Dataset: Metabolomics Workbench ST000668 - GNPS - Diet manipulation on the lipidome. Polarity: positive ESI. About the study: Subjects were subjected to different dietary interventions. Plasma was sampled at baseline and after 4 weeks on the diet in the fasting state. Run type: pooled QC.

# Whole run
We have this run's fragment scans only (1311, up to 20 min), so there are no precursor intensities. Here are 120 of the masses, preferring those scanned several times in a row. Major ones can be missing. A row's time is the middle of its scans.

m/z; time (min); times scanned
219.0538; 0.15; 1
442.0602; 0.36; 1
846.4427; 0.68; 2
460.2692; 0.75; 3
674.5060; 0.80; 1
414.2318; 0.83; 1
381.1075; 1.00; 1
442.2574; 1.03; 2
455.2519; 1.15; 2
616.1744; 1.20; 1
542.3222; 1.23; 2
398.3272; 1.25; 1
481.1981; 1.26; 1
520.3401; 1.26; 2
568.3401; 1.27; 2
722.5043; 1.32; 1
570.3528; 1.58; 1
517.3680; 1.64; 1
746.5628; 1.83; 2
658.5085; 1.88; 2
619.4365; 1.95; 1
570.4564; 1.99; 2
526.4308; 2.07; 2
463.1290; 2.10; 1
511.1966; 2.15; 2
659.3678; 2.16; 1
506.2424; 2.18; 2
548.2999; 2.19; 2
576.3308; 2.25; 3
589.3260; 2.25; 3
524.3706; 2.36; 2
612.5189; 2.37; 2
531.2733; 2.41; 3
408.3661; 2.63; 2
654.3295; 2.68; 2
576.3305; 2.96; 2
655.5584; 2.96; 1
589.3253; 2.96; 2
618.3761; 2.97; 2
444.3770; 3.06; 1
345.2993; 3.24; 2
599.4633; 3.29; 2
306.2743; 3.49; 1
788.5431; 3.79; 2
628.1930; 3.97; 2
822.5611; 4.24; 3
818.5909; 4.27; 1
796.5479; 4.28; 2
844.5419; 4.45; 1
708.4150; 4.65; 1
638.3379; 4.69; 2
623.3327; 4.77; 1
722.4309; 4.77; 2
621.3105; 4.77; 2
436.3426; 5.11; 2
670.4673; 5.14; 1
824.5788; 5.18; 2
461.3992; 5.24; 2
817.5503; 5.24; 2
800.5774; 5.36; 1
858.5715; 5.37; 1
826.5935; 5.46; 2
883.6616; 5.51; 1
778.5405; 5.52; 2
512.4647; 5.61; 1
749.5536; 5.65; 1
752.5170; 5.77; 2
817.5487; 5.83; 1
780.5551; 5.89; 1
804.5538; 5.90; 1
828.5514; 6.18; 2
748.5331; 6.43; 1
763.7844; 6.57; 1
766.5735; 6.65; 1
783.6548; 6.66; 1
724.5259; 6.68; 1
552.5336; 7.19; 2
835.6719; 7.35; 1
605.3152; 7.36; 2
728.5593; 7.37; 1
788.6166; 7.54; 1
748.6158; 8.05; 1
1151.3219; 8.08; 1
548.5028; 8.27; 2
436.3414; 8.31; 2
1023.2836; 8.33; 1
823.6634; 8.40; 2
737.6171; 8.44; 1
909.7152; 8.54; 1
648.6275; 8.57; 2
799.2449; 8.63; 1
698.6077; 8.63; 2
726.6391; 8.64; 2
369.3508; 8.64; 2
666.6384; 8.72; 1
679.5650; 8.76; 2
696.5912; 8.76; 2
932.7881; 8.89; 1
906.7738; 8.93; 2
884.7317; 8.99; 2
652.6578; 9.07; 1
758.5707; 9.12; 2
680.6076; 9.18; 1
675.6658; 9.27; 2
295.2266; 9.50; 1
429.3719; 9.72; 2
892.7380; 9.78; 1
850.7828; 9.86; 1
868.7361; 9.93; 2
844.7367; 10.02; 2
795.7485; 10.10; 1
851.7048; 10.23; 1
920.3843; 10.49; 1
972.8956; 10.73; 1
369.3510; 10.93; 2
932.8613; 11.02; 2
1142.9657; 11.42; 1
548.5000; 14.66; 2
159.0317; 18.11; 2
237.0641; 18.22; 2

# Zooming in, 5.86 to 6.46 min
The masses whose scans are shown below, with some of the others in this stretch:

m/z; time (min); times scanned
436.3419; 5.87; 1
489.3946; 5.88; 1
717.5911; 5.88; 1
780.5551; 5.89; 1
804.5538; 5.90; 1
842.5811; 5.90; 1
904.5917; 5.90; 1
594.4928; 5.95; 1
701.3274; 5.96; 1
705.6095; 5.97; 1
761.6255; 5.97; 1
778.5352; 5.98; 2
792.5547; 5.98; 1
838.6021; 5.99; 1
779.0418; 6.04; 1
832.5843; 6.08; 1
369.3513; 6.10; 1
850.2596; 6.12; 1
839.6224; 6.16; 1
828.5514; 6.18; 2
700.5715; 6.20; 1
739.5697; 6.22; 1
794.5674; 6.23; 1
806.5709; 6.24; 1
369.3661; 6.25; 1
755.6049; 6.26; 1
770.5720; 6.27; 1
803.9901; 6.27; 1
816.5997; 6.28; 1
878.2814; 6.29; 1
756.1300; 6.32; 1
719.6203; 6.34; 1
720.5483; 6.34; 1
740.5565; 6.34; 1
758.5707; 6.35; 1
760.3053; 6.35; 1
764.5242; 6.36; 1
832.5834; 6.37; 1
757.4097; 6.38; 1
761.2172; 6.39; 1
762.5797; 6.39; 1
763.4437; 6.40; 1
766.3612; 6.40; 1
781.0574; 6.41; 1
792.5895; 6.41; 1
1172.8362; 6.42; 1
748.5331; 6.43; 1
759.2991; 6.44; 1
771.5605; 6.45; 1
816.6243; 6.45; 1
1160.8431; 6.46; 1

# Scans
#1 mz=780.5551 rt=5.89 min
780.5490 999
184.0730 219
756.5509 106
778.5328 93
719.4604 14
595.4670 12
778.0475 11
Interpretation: PC 36:5, C44H78NO8P, [M+H]+; phosphatidylcholine by its class-specific fragments.
Fragment ions: 184.0730 C5H15NO4P+; 780.5490 precursor

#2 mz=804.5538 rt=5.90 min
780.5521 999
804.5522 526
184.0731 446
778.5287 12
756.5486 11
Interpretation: Tentative composition C46H79NO8P+. This scan alone may not settle the call.

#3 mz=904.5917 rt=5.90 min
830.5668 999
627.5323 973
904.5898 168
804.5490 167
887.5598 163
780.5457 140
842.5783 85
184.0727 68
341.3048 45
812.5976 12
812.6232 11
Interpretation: [M+NH4]+ of PI 38:4, C47H83O13P (rule-based lipid annotation).
Fragment ions: 341.3048 C21H41O3+; 627.5323 C41H71O4+; 830.5668 C45H83O11P+•; 887.5598 C47H84O13P+ (NH3 lost); 904.5898 precursor

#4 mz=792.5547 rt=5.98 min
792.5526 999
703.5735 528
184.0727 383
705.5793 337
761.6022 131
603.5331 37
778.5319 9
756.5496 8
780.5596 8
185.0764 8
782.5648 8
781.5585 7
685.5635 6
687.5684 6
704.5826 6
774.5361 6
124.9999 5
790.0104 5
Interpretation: Tentative composition C45H79NO8P+.

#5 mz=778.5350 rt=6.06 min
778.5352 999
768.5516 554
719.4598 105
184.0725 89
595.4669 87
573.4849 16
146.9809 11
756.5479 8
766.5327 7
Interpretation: Tentative composition C44H77NO8P+. This scan alone may not settle the call.

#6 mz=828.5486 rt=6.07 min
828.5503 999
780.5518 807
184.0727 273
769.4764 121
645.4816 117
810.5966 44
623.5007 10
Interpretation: Likely the lipid PC 38:6 (C46H80NO8P, [M+Na]+).
Fragment ions: 769.4764 C43H71NaO8P+ (C3H9N lost); 828.5503 precursor

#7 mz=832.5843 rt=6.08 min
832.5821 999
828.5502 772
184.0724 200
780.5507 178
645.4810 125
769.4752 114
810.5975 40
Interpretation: Tentative composition C48H83NO8P+.

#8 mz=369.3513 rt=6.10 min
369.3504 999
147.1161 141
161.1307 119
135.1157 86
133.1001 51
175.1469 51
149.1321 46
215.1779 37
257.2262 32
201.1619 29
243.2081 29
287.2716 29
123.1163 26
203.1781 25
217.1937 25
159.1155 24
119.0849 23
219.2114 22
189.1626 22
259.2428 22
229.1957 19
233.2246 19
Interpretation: C27H45+; most likely C27H48O2 as [M+H-2H2O]+. No structure assigned. Likely class: Steroids and steroid derivatives.
Possible structures for C27H48O2 [M+H-2H2O]+ (probability): 0.13 5-beta-cholestan-3-beta,6-beta-diol, CC(C)CCCC(C)C1CCC2C3CC(O)C4CC(O)CCC4(C)C3CCC12C; 0.06 CC(C)CCCC(C)C1CCC2C3CCC4CC(O)CC(O)C4(C)C3CCC12C; 0.05 5beta-cholestane-3alpha,7alpha-diol, CC(C)CCCC(C)C1CCC2C3C(O)CC4CC(O)CCC4(C)C3CCC12C; 0.05 5alpha-Hydroxycholesterol, CC(C)CCCC(C)C1CCC2C3CCC4(O)CC(O)CCC4(C)C3CCC12C; 0.71 none of these
Fragment ions: 119.0849 C9H11+; 123.1163 C9H15+; 133.1001 C10H13+; 135.1157 C10H15+; 147.1161 C11H15+; 149.1321 C11H17+; 159.1155 C12H15+; 175.1469 C13H19+; 189.1626 C14H21+; 201.1619 C15H21+; 203.1781 C15H23+; 215.1779 C16H23+; 217.1937 C16H25+; 219.2114 C16H27+; 229.1957 C17H25+; 233.2246 C17H29+; 257.2262 C19H29+; 259.2428 C19H31+; 287.2716 C21H35+ (C6H10 lost); 369.3504 precursor

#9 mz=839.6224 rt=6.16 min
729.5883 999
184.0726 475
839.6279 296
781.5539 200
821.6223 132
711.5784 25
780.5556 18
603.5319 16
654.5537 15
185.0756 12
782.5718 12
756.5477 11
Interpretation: C47H88N2O8P+; most likely C47H84NO8P as [M+NH4]+. No structure assigned.
Fragment ions: 184.0726 C5H15NO4P+; 839.6279 precursor

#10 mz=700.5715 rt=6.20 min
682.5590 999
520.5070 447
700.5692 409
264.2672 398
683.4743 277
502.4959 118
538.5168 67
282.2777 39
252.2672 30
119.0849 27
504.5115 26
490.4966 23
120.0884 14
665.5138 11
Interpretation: Lipid: HexCer 18:1;O2/16:0 (C40H77NO8, [M+H]+).
Fragment ions: 264.2672 C18H34N+; 502.4959 C34H64NO+; 520.5070 C34H66NO2+; 538.5168 C34H68NO3+; 682.5590 C40H76NO7+ (H2O lost); 700.5692 precursor

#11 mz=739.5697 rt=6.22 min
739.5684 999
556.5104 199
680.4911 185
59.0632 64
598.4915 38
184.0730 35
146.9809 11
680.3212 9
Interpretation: C40H81N2NaO6P+; most likely C40H81N2O6P as [M+Na]+. No structure assigned. Likely class: Sphingolipids.
Fragment ions: 146.9809 C2H5NaO4P+; 556.5104 C37H66NO2+; 739.5684 precursor

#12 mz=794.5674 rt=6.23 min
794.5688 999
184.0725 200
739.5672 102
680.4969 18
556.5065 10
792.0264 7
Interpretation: Tentative composition C45H81NO8P+. Likely class: Glycerophospholipids.
Fragment ions: 184.0725 C5H15NO4P+; 556.5065 C37H66NO2+; 680.4969 C39H71NO6P+; 794.5688 precursor

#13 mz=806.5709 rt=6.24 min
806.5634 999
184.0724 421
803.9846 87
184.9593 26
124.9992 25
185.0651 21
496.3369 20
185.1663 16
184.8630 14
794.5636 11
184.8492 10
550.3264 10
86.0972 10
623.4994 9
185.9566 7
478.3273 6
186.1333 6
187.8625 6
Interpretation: Elutes with scan 6, and together they fit one molecule, C46H80NO8P, as [M+Na]+ there and [M+H]+ here. Lipid: PC 38:6 (C46H80NO8P, [M+H]+). Sum composition; the individual chains are not resolved.
Fragment ions: 124.9992 C2H6O4P+; 184.0724 C5H15NO4P+; 496.3369 C24H51NO7P+; 806.5634 precursor

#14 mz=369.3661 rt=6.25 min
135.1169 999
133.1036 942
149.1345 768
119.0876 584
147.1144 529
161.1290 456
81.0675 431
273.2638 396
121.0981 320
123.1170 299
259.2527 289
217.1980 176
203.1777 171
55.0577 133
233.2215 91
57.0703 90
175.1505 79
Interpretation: By mass alone: 135.1169 C10H15+, 123.1170 C9H15+, 57.0703 C4H9+. No formula scored well. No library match.

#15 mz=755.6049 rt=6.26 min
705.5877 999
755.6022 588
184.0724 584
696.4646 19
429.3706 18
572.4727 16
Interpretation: sphingomyelin; SM 38:3;O2; C43H83N2O6P; [M+H]+. Sum composition; the individual chains are not resolved.
Fragment ions: 184.0724 C5H15NO4P+; 705.5877 C39H82N2O6P+ (C4H2 lost); 755.6022 precursor

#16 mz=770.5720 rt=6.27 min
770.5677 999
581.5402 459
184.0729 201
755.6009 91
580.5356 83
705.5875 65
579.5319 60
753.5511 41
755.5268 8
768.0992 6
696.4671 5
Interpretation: Tentative composition C43H81NO8P+. This scan alone may not settle the call.
Fragment ions: 184.0729 C5H15NO4P+; 579.5319 C37H71O4+; 770.5677 precursor

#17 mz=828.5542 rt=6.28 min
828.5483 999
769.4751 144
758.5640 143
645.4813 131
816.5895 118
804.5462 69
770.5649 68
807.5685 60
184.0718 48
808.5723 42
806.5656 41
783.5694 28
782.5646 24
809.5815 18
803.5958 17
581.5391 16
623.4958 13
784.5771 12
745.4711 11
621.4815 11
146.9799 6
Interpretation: Tentative composition C48H79NO8P+. This scan alone may not settle the call.

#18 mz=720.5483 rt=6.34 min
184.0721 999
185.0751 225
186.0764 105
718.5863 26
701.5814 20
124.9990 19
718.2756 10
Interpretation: [M+H]+ of PC 31:0, C39H78NO8P (rule-based lipid annotation).
Fragment ions: 184.0721 C5H15NO4P+

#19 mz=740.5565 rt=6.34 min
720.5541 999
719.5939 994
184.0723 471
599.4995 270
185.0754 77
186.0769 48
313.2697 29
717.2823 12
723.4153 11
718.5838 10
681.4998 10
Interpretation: Tentative composition C42H79NO7P+. Some main peaks are unassigned, so the spectrum may be mixed.

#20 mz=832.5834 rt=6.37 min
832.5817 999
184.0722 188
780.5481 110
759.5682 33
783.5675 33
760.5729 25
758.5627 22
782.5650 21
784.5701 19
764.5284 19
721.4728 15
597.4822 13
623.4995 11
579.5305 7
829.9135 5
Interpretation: phosphatidylcholine; PC 40:7; C48H82NO8P; [M+H]+. Only the total of carbons and double bonds is known.
Fragment ions: 184.0722 C5H15NO4P+; 759.5682 C46H80O6P+ (C2H3NO2 lost); 764.5284 C44H77O8P+•; 780.5481 C44H79NO8P+ (C4H4 lost); 782.5650 C44H81NO8P+ (C4H2 lost); 832.5817 precursor

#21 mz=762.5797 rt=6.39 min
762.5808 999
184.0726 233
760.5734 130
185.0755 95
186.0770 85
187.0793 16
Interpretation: Ion formula C43H82NNaO6P+; adduct and structure open. Another ion of the same compound would help confirm this.

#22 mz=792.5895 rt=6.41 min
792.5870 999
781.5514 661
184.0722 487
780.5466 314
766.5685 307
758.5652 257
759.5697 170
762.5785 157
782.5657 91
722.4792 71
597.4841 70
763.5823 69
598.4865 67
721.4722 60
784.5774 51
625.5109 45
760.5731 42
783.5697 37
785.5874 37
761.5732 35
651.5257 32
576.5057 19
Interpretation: [M+H]+ of PC O-38:6, C46H82NO7P (rule-based lipid annotation).
Fragment ions: 184.0722 C5H15NO4P+; 762.5785 C45H81NO6P+ (CH2O lost); 766.5685 C44H81NO7P+ (C2H2 lost); 792.5870 precursor

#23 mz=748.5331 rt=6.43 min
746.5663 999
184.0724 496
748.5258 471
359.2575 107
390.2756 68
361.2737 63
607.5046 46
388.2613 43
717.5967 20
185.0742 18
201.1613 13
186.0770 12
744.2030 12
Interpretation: C43H75NO7P+; most likely C43H74NO7P as [M+H]+. No structure assigned.

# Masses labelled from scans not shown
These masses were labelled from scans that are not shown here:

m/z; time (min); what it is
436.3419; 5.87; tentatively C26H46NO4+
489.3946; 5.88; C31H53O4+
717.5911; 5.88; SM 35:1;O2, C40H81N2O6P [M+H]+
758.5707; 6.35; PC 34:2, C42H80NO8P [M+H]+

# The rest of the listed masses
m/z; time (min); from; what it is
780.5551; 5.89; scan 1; PC 36:5, C44H78NO8P [M+H]+
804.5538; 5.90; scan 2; tentatively C46H79NO8P+
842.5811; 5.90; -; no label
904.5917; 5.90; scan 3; PI 38:4, C47H83O13P [M+NH4]+
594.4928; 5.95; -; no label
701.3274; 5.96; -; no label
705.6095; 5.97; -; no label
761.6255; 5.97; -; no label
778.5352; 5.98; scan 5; tentatively C44H77NO8P+
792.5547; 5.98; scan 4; tentatively C45H79NO8P+
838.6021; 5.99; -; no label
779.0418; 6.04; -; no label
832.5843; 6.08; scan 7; tentatively C48H83NO8P+
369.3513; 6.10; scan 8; probably C27H48O2 [M+H-2H2O]+
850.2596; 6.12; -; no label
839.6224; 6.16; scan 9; probably C47H84NO8P [M+NH4]+
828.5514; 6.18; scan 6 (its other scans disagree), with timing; probably [M+Na]+ of the molecule that gives 806.5709 (PC 38:6)
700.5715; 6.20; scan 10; HexCer 18:1;O2/16:0, C40H77NO8 [M+H]+
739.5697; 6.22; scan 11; probably C40H81N2O6P [M+Na]+
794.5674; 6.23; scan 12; tentatively C45H81NO8P+
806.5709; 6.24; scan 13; PC 38:6, C46H80NO8P [M+H]+
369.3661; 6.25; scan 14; no label
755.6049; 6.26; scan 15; SM 38:3;O2, C43H83N2O6P [M+H]+
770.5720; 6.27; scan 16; tentatively C43H81NO8P+
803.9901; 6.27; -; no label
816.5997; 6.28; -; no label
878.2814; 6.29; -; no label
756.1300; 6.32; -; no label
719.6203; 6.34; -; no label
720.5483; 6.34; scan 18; PC 31:0, C39H78NO8P [M+H]+
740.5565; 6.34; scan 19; tentatively C42H79NO7P+ (the spectrum may be mixed)
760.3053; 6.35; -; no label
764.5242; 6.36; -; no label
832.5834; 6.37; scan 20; PC 40:7, C48H82NO8P [M+H]+
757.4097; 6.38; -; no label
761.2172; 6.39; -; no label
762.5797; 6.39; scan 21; probably C43H82NNaO6P+
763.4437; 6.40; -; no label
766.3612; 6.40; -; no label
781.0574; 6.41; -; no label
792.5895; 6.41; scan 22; PC O-38:6, C46H82NO7P [M+H]+
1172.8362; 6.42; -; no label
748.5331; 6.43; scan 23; probably C43H74NO7P [M+H]+
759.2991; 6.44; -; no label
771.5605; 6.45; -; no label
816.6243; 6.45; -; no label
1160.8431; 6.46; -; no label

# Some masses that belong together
- At 6.24 min, 2 masses probably come from one molecule, PC 38:6 (C46H80NO8P): 806.5709 [M+H]+ and 828.5514 [M+Na]+.